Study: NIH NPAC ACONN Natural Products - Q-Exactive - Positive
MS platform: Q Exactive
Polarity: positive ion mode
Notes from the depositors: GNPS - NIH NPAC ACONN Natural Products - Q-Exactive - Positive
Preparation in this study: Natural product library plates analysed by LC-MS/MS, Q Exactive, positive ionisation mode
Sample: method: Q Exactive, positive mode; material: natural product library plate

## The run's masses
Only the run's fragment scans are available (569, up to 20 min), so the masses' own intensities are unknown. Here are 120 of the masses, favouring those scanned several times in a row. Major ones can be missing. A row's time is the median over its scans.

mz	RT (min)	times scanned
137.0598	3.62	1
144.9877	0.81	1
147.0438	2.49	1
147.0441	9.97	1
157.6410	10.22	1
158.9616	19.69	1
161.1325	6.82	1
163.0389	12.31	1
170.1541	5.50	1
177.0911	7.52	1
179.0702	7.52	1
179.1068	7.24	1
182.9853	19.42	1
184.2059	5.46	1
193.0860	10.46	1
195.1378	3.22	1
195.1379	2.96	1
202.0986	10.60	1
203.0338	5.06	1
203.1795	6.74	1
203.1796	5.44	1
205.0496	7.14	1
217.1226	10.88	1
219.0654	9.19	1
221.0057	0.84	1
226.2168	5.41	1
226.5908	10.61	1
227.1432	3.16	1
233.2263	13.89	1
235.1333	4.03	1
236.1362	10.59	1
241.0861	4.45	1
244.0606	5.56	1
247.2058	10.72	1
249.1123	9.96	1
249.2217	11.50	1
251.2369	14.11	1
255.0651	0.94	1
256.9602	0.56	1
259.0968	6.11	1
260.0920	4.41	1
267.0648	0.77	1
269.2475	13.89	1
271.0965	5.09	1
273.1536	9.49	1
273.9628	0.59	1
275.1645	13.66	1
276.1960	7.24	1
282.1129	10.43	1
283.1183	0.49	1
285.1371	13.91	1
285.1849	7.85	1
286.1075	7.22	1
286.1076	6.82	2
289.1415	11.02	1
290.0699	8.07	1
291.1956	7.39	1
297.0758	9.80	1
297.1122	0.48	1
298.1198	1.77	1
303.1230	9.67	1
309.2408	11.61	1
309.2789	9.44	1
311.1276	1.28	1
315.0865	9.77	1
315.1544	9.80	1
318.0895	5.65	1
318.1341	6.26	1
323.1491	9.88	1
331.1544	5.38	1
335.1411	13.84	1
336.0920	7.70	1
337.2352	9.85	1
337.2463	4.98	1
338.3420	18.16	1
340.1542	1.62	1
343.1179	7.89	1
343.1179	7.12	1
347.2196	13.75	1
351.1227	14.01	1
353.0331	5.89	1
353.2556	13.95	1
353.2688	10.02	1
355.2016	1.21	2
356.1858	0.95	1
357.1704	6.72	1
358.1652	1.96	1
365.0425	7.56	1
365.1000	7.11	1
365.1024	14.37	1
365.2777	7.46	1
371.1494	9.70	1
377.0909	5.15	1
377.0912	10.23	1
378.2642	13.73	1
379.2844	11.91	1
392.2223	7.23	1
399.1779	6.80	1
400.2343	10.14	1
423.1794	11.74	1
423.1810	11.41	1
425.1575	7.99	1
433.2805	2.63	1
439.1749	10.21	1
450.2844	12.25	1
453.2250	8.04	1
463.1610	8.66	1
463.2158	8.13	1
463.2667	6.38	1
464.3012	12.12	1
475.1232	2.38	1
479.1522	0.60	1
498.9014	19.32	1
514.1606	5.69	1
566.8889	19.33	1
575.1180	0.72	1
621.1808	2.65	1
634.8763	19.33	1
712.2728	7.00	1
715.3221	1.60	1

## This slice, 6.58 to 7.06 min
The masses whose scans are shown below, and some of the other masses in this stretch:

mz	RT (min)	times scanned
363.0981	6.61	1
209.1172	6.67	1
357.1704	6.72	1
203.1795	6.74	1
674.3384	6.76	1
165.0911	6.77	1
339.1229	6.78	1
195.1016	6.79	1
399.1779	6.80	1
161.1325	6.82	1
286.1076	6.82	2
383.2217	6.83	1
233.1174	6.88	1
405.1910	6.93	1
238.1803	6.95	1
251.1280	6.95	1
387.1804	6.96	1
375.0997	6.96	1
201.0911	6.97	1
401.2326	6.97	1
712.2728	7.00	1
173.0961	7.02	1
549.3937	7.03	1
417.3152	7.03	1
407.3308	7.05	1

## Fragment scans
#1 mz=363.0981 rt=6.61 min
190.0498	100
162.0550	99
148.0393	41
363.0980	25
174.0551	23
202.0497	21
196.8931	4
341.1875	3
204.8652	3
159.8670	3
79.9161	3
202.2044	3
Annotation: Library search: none. Candidate ion formulas, none certain: C20H15N2O5+ 0.65. Top candidate: [M+H]+ of C20H14N2O5. Assuming C20H15N2O5+: fragments: 202.0497 C11H8NO3+, 190.0498 C10H8NO3+, 174.0551 C10H8NO2+, 162.0550 C9H8NO2+, 148.0393 C8H6NO2+.

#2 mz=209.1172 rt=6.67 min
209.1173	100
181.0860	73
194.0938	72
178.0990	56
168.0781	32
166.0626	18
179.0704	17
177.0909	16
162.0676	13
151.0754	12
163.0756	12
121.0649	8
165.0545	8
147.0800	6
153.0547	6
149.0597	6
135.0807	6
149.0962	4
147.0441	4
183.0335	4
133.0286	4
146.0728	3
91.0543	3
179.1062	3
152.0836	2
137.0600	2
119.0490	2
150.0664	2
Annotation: The ion is C12H17O3+.
Chance of each structure: alpha-Asarone, CC=Cc1cc(OC)c(OC)cc1OC as [M+H]+: 6% | Isoelemicin, CC=Cc1cc(OC)c(OC)c(OC)c1 as [M+H]+: 6% | 1-(3,4,5-trimethoxyphenyl)propan-2-ol, COc1cc(CC(C)O)cc(OC)c1OC as [M+H-H2O]+ (in silico): 3% | other: 85%
Annotated peaks: m/z 121.0649 C8H9O+ (loss of C4H8O2) | m/z 135.0807 C9H11O+ (loss of C3H6O2) | m/z 147.0441 C9H7O2+ | m/z 147.0800 C10H11O+ (loss of C2H6O2) | m/z 149.0597 C9H9O2+ (loss of C3H8O) | m/z 149.0962 C10H13O+ (loss of C2H4O2) | m/z 151.0754 C9H11O2+ (loss of C3H6O) | m/z 153.0547 C8H9O3+ (loss of C4H8) | m/z 162.0676 C10H10O2+• | m/z 163.0756 C10H11O2+ (loss of C2H6O) | m/z 165.0545 C9H9O3+ (loss of C3H8) | m/z 166.0626 C9H10O3+• | m/z 168.0781 C9H12O3+• | m/z 177.0909 C11H13O2+ (loss of CH4O) | m/z 178.0990 C11H14O2+• | m/z 179.0704 C10H11O3+ (loss of C2H6) | m/z 181.0860 C10H13O3+ (loss of C2H4) | m/z 194.0938 C11H14O3+• | m/z 209.1173 C12H17O3+ precursor

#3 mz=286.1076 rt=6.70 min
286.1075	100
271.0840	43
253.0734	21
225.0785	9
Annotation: C16H16NO4+; most likely C16H15NO4 as [M+H]+. No structure assigned.
Annotated peaks: m/z 225.0785 C14H11NO2+• | m/z 253.0734 C15H11NO3+• | m/z 271.0840 C15H13NO4+• | m/z 286.1075 C16H16NO4+ precursor

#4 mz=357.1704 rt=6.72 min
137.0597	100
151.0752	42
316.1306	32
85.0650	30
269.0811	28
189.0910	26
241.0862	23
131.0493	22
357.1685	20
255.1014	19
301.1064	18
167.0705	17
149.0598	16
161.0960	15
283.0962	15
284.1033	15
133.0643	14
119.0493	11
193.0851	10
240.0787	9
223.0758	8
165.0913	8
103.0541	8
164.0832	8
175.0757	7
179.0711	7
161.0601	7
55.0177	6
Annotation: Ion formula probably C21H25O5+.
Annotated peaks: m/z 55.0177 C3H3O+ | m/z 85.0650 C5H9O+ | m/z 103.0541 C8H7+ | m/z 119.0493 C8H7O+ | m/z 131.0493 C9H7O+ | m/z 133.0643 C9H9O+ | m/z 137.0597 C8H9O2+ | m/z 149.0598 C9H9O2+ | m/z 151.0752 C9H11O2+ | m/z 161.0601 C10H9O2+ (loss of C11H16O3) | m/z 161.0960 C11H13O+ (loss of C10H12O4) | m/z 165.0913 C10H13O2+ (loss of C11H12O3) | m/z 167.0705 C9H11O3+ (loss of C12H14O2) | m/z 175.0757 C11H11O2+ (loss of C10H14O3) | m/z 179.0711 C10H11O3+ (loss of C11H14O2) | m/z 189.0910 C12H13O2+ (loss of C9H12O3) | m/z 193.0851 C11H13O3+ (loss of C10H12O2) | m/z 223.0758 C15H11O2+ (loss of C6H14O3) | m/z 241.0862 C15H13O3+ (loss of C6H12O2) | m/z 255.1014 C16H15O3+ (loss of C5H10O2) | m/z 269.0811 C16H13O4+ (loss of C5H12O) | m/z 283.0962 C17H15O4+ (loss of C4H10O) | m/z 301.1064 C17H17O5+ (loss of C4H8) | m/z 316.1306 C18H20O5+• | m/z 357.1685 C21H25O5+ precursor

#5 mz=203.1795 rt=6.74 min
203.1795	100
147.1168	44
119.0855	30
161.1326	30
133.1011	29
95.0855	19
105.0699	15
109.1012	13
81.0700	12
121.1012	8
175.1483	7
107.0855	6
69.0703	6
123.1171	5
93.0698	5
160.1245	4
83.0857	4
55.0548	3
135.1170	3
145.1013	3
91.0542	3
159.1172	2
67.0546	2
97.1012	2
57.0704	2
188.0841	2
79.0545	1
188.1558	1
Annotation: The ion is C15H23+.
Annotated peaks: m/z 55.0548 C4H7+ (loss of C11H16) | m/z 57.0704 C4H9+ (loss of C11H14) | m/z 67.0546 C5H7+ (loss of C10H16) | m/z 69.0703 C5H9+ (loss of C10H14) | m/z 81.0700 C6H9+ (loss of C9H14) | m/z 83.0857 C6H11+ (loss of C9H12) | m/z 91.0542 C7H7+ (loss of C8H16) | m/z 93.0698 C7H9+ (loss of C8H14) | m/z 95.0855 C7H11+ (loss of C8H12) | m/z 97.1012 C7H13+ (loss of C8H10) | m/z 105.0699 C8H9+ (loss of C7H14) | m/z 107.0855 C8H11+ (loss of C7H12) | m/z 109.1012 C8H13+ (loss of C7H10) | m/z 119.0855 C9H11+ (loss of C6H12) | m/z 121.1012 C9H13+ (loss of C6H10) | m/z 123.1171 C9H15+ (loss of C6H8) | m/z 133.1011 C10H13+ (loss of C5H10) | m/z 135.1170 C10H15+ (loss of C5H8) | m/z 145.1013 C11H13+ (loss of C4H10) | m/z 147.1168 C11H15+ (loss of C4H8) | m/z 159.1172 C12H15+ (loss of C3H8) | m/z 161.1326 C12H17+ (loss of C3H6) | m/z 175.1483 C13H19+ (loss of C2H4) | m/z 203.1795 C15H23+ precursor

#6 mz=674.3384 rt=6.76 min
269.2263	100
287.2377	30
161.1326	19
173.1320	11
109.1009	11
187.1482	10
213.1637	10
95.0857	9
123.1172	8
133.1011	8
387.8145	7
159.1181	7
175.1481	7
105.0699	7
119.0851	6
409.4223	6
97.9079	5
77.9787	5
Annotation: Ion formula probably C32H52NO14+.
Annotated peaks: m/z 95.0857 C7H11+ | m/z 105.0699 C8H9+ | m/z 109.1009 C8H13+ | m/z 119.0851 C9H11+ | m/z 123.1172 C9H15+ | m/z 133.1011 C10H13+ | m/z 161.1326 C12H17+ | m/z 173.1320 C13H17+ | m/z 175.1481 C13H19+ | m/z 187.1482 C14H19+ | m/z 213.1637 C16H21+ | m/z 269.2263 C20H29+ | m/z 287.2377 C20H31O+

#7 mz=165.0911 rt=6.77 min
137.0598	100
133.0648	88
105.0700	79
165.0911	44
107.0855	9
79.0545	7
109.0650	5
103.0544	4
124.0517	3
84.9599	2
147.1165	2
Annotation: Isoeugenol, C10H12O2, [M+H]+, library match (level 2). SMILES CC=Cc1ccc(O)c(OC)c1.
Annotated peaks: m/z 105.0700 C8H9+ (loss of C2H4O2) | m/z 109.0650 C7H9O+ (loss of C3H4O) | m/z 133.0648 C9H9O+ (loss of CH4O) | m/z 137.0598 C8H9O2+ (loss of C2H4) | m/z 165.0911 C10H13O2+ precursor

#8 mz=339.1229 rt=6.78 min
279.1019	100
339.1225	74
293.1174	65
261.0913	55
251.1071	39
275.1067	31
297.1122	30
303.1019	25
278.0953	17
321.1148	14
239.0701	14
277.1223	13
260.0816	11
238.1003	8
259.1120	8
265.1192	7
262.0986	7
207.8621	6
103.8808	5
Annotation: The ion is C20H19O5+.
Annotated peaks: m/z 239.0701 C15H11O3+ (loss of C5H8O2) | m/z 251.1071 C17H15O2+ (loss of C3H4O3) | m/z 259.1120 C19H15O+ (loss of CH4O4) | m/z 261.0913 C18H13O2+ (loss of C2H6O3) | m/z 275.1067 C19H15O2+ (loss of CH2O2 + H2O) | m/z 277.1223 C19H17O2+ (loss of CH2O3) | m/z 279.1019 C18H15O3+ (loss of C2H4O2) | m/z 293.1174 C19H17O3+ (loss of CH2O2) | m/z 297.1122 C18H17O4+ (loss of C2H2O) | m/z 303.1019 C20H15O3+ (loss of 2 H2O) | m/z 339.1225 C20H19O5+ precursor

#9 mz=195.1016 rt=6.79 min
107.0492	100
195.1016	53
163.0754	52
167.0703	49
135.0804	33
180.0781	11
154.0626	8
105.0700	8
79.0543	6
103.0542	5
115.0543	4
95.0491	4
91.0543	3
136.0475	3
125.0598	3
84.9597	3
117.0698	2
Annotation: The ion is C11H15O3+.
Annotated peaks: m/z 79.0543 C6H7+ (loss of C5H8O3) | m/z 103.0542 C8H7+ (loss of C3H8O3) | m/z 105.0700 C8H9+ (loss of C3H6O3) | m/z 107.0492 C7H7O+ (loss of C4H8O2) | m/z 135.0804 C9H11O+ (loss of C2H4O2) | m/z 163.0754 C10H11O2+ (loss of CH4O) | m/z 167.0703 C9H11O3+ (loss of C2H4) | m/z 180.0781 C10H12O3+• | m/z 195.1016 C11H15O3+ precursor

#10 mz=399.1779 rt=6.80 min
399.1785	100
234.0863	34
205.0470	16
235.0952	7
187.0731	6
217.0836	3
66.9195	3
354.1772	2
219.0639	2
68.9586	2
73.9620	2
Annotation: Ion formula probably C21H28NaO6+.
Annotated peaks: m/z 187.0731 C10H12NaO2+ | m/z 205.0470 C9H10NaO4+ (loss of C12H18O2) | m/z 217.0836 C11H14NaO3+ (loss of C10H14O3) | m/z 234.0863 C11H15NaO4+• | m/z 399.1785 C21H28NaO6+ precursor

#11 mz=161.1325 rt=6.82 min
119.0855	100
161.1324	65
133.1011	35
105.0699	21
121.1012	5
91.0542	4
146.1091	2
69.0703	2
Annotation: The ion is C12H17+.
Annotated peaks: m/z 105.0699 C8H9+ (loss of C4H8) | m/z 119.0855 C9H11+ (loss of C3H6) | m/z 121.1012 C9H13+ (loss of C3H4) | m/z 133.1011 C10H13+ (loss of C2H4) | m/z 161.1324 C12H17+ precursor

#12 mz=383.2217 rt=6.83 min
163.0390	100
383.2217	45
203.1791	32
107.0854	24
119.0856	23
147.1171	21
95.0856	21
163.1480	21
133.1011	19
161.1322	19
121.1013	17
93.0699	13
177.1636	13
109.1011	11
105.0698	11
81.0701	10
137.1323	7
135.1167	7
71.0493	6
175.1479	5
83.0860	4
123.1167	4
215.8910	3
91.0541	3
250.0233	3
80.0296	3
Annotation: [M+H]+ of 7-[(6-hydroxy-5,5,8a-trimethyl-2-methylidene-3,4,4a,6,7,8-hexahydro-1H-naphthalen-1-yl)methoxy]chromen-2-one (C24H30O4); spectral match. C12CCC(=C)C(COc3ccc4ccc(=O)oc4c3)C1(C)CCC(O)C2(C)C.
Annotated peaks: m/z 81.0701 C6H9+ | m/z 95.0856 C7H11+ | m/z 107.0854 C8H11+ | m/z 109.1011 C8H13+ | m/z 119.0856 C9H11+ | m/z 121.1013 C9H13+ | m/z 123.1167 C9H15+ | m/z 133.1011 C10H13+ | m/z 135.1167 C10H15+ | m/z 147.1171 C11H15+ | m/z 161.1322 C12H17+ | m/z 163.0390 C9H7O3+ (piece *Oc1ccc2ccc(=O)oc2c1) | m/z 203.1791 C15H23+ (loss of C9H8O4) | m/z 383.2217 C24H31O4+ precursor

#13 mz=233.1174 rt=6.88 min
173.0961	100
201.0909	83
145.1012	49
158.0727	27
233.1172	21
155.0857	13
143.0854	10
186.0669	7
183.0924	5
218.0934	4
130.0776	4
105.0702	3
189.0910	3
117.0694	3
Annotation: The ion is C14H17O3+.
Chance of each structure for C14H16O3 [M+H]+: 1,3-dimethoxy-6,7-dimethylnaphthalen-2-ol, COc1cc2cc(C)c(C)cc2c(OC)c1O: 8% | 2-methoxy-3,6,7-trimethylnaphthalene-1,4-diol, COc1c(C)c(O)c2cc(C)c(C)cc2c1O: 4% | other: 88%
Annotated peaks: m/z 143.0854 C11H11+ (loss of C3H6O3) | m/z 145.1012 C11H13+ (loss of C3H4O3) | m/z 155.0857 C12H11+ (loss of C2H6O3) | m/z 158.0727 C11H10O+• | m/z 173.0961 C12H13O+ (loss of C2H4O2) | m/z 201.0909 C13H13O2+ (loss of CH4O) | m/z 233.1172 C14H17O3+ precursor

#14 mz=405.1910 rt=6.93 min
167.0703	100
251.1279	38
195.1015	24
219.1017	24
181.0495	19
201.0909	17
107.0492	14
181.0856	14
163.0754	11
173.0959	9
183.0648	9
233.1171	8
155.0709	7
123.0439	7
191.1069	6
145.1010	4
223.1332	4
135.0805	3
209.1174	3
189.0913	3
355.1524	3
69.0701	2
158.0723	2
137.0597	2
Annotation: [M+H]+, C22H28O7, CC1C(c2cc(OC)c(O)c(OC)c2)OC(c2cc(OC)c(O)c(OC)c2)C1C, Fragransin B2 [level 2].
Annotated peaks: m/z 69.0701 C5H9+ | m/z 107.0492 C7H7O+ | m/z 123.0439 C7H7O2+ | m/z 135.0805 C9H11O+ | m/z 137.0597 C8H9O2+ | m/z 145.1010 C11H13+ | m/z 155.0709 C8H11O3+ (piece *c1cc(OC)c(O)c(OC)c1) | m/z 163.0754 C10H11O2+ | m/z 167.0703 C9H11O3+ | m/z 173.0959 C12H13O+ | m/z 181.0495 C9H9O4+ | m/z 181.0856 C10H13O3+ | m/z 183.0648 C9H11O4+ | m/z 189.0913 C12H13O2+ | m/z 191.1069 C12H15O2+ | m/z 195.1015 C11H15O3+ | m/z 201.0909 C13H13O2+ | m/z 209.1174 C12H17O3+ (loss of C10H12O4) | m/z 219.1017 C13H15O3+ (loss of C9H14O4) | m/z 223.1332 C13H19O3+ (loss of C9H10O4) | m/z 233.1171 C14H17O3+ (loss of C8H12O4) | m/z 251.1279 C14H19O4+ (piece *C1OC(c2cc(OC)c(O)c(OC)c2)C(C)C1C)

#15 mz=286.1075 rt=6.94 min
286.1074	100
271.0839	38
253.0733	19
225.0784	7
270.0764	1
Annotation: C16H16NO4+; most likely C16H15NO4 as [M+H]+. No structure assigned.
Annotated peaks: m/z 225.0784 C14H11NO2+• | m/z 253.0733 C15H11NO3+• | m/z 271.0839 C15H13NO4+• | m/z 286.1074 C16H16NO4+ precursor

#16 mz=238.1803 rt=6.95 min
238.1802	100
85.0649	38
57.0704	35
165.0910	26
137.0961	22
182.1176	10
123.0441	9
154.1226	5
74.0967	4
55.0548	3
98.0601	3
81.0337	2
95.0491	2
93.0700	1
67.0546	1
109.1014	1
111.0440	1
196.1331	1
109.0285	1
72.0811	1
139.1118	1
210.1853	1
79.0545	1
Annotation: The ion is C14H24NO2+.
Annotated peaks: m/z 55.0548 C4H7+ (loss of C10H17NO2) | m/z 57.0704 C4H9+ (loss of C10H15NO2) | m/z 74.0967 C4H12N+ (loss of C10H12O2) | m/z 81.0337 C5H5O+ (loss of C9H19NO) | m/z 85.0649 C5H9O+ (loss of C9H15NO) | m/z 98.0601 C5H8NO+ (loss of C9H16O) | m/z 123.0441 C7H7O2+ (loss of C7H17N) | m/z 137.0961 C9H13O+ (loss of C5H11NO) | m/z 154.1226 C9H16NO+ (loss of C5H8O) | m/z 165.0910 C10H13O2+ (loss of C4H11N) | m/z 182.1176 C10H16NO2+ (loss of C4H8) | m/z 238.1802 C14H24NO2+ precursor

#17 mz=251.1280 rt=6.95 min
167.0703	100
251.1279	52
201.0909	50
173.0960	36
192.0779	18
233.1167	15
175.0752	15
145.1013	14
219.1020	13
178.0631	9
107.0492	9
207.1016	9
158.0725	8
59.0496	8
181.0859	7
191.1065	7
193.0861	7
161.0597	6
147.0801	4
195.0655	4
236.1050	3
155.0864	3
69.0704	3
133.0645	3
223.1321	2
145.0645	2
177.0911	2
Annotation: The ion is C14H19O4+.
Annotated peaks: m/z 59.0496 C3H7O+ (loss of C11H12O3) | m/z 107.0492 C7H7O+ (loss of C7H12O3) | m/z 145.1013 C11H13+ (loss of C3H6O4) | m/z 161.0597 C10H9O2+ (loss of C4H10O2) | m/z 167.0703 C9H11O3+ (loss of C5H8O) | m/z 173.0960 C12H13O+ (loss of C2H6O3) | m/z 175.0752 C11H11O2+ (loss of C3H8O2) | m/z 181.0859 C10H13O3+ (loss of C4H6O) | m/z 191.1065 C12H15O2+ (loss of C2H4O2) | m/z 192.0779 C11H12O3+• | m/z 193.0861 C11H13O3+ (loss of C3H6O) | m/z 201.0909 C13H13O2+ | m/z 207.1016 C12H15O3+ (loss of C2H4O) | m/z 219.1020 C13H15O3+ (loss of CH4O) | m/z 233.1167 C14H17O3+ (loss of H2O) | m/z 251.1279 C14H19O4+ precursor

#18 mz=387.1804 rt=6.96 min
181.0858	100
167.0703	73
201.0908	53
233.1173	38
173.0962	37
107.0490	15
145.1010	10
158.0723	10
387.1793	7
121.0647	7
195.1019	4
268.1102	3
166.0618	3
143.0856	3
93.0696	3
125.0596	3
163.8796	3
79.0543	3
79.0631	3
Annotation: Elutes with scan 14, and the two masses fit one molecule, C22H28O7, as [M+H]+ there and [M+H-H2O]+ here. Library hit: Fragransin B2; C22H28O7; [M+H-H2O]+; COc1cc(C2OC(c3cc(OC)c(O)c(OC)c3)C(C)C2C)cc(OC)c1O.
Annotated peaks: m/z 107.0490 C7H7O+ | m/z 121.0647 C8H9O+ | m/z 145.1010 C11H13+ | m/z 158.0723 C11H10O+• | m/z 167.0703 C9H11O3+ | m/z 173.0962 C12H13O+ | m/z 181.0858 C10H13O3+ | m/z 195.1019 C11H15O3+ (loss of C11H12O3) | m/z 201.0908 C13H13O2+ (loss of C9H14O4) | m/z 233.1173 C14H17O3+ (loss of C8H10O3) | m/z 387.1793 C22H27O6+ precursor

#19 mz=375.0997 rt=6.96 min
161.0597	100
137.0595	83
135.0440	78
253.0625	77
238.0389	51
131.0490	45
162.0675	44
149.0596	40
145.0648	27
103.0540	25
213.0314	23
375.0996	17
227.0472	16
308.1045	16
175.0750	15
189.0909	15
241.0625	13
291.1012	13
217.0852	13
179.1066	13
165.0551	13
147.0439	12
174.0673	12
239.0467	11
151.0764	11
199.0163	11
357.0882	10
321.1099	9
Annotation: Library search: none. Candidate ion formulas, none certain: C19H20O6P+ 0.72; C20H20ClO5+ 0.22. Top candidate: [M+H]+ of C19H19O6P. Assuming C19H20O6P+: fragment formulas: 357.0882 C19H18O5P+, 291.1012 C19H15O3+, 253.0625 C12H14O4P+, 241.0625 C11H14O4P+, 239.0467 C11H12O4P+, 227.0472 C10H12O4P+, 217.0852 C13H13O3+, 213.0314 C9H10O4P+, 199.0163 C8H8O4P+, 189.0909 C12H13O2+, 179.1066 C11H15O2+, 175.0750 C11H11O2+, 165.0551 C9H9O3+, 161.0597 C10H9O2+, 149.0596 C9H9O2+, 147.0439 C9H7O2+, 145.0648 C10H9O+, 137.0595 C8H9O2+, 135.0440 C8H7O2+, 131.0490 C9H7O+, 103.0540 C8H7+.

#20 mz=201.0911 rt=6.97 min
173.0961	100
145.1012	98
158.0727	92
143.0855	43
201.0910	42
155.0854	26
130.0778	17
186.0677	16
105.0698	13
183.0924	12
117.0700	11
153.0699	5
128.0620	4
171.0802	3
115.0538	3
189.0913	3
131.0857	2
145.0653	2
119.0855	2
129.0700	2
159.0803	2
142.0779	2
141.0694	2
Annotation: The ion is C13H13O2+.
Annotated peaks: m/z 105.0698 C8H9+ (loss of C5H4O2) | m/z 117.0700 C9H9+ (loss of C4H4O2) | m/z 130.0778 C10H10+• | m/z 143.0855 C11H11+ (loss of C2H2O2) | m/z 145.1012 C11H13+ (loss of C2O2) | m/z 153.0699 C12H9+ (loss of CH4O2) | m/z 155.0854 C12H11+ (loss of CH2O2) | m/z 158.0727 C11H10O+• | m/z 173.0961 C12H13O+ (loss of CO) | m/z 186.0677 C12H10O2+• | m/z 201.0910 C13H13O2+ precursor

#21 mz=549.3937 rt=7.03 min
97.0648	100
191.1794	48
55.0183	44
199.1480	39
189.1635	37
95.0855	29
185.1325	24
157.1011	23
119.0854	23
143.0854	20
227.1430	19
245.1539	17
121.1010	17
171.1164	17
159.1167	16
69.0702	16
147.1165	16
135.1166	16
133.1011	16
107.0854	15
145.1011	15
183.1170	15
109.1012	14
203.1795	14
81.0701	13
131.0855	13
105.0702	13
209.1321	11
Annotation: Ion formula probably C36H53O4+.
Annotated peaks: m/z 55.0183 C3H3O+ | m/z 69.0702 C5H9+ | m/z 81.0701 C6H9+ | m/z 95.0855 C7H11+ | m/z 97.0648 C6H9O+ | m/z 105.0702 C8H9+ | m/z 107.0854 C8H11+ | m/z 109.1012 C8H13+ | m/z 119.0854 C9H11+ | m/z 121.1010 C9H13+ | m/z 131.0855 C10H11+ | m/z 133.1011 C10H13+ | m/z 135.1166 C10H15+ | m/z 143.0854 C11H11+ | m/z 145.1011 C11H13+ | m/z 147.1165 C11H15+ | m/z 157.1011 C12H13+ | m/z 159.1167 C12H15+ | m/z 171.1164 C13H15+ | m/z 183.1170 C14H15+ | m/z 185.1325 C14H17+ | m/z 189.1635 C14H21+ | m/z 191.1794 C14H23+ | m/z 199.1480 C15H19+ | m/z 203.1795 C15H23+ | m/z 209.1321 C16H17+ | m/z 227.1430 C16H19O+ | m/z 245.1539 C16H21O2+

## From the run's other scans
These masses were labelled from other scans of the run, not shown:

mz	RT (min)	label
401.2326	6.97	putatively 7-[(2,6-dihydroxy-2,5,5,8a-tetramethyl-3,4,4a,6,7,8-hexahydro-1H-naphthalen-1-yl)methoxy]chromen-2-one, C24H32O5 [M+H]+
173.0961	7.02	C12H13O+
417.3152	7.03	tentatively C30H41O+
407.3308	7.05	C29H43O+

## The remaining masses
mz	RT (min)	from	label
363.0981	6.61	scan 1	unknown
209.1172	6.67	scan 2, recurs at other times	C12H17O3+ (perhaps background, or a peak's tail)
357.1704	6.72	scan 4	tentatively C21H25O5+
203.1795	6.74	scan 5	C15H23+
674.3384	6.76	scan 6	tentatively C32H52NO14+
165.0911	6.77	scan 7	putatively Isoeugenol, C10H12O2 [M+H]+
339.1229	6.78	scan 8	C20H19O5+
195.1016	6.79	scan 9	C11H15O3+
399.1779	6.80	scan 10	tentatively C21H28NaO6+
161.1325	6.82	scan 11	C12H17+
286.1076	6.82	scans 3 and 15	probably C16H15NO4 [M+H]+
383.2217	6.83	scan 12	putatively 7-[(6-hydroxy-5,5,8a-trimethyl-2-methylidene-3,4,4a,6,7,8-hexahydro-1H-naphthalen-1-yl)methoxy]chromen-2-one, C24H30O4 [M+H]+
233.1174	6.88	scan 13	C14H17O3+
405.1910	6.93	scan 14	putatively Fragransin B2, C22H28O7 [M+H]+
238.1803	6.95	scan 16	C14H24NO2+
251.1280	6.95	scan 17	C14H19O4+
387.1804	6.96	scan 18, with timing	probably [M+H-H2O]+ of the molecule that gives 405.1910 (putatively Fragransin B2)
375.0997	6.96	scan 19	unknown
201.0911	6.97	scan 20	C13H13O2+
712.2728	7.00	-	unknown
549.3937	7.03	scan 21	tentatively C36H53O4+

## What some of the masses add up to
- At 6.93 min, 2 masses probably come from one molecule, putatively Fragransin B2 (C22H28O7): 405.1910 [M+H]+ and 387.1804 [M+H-H2O]+.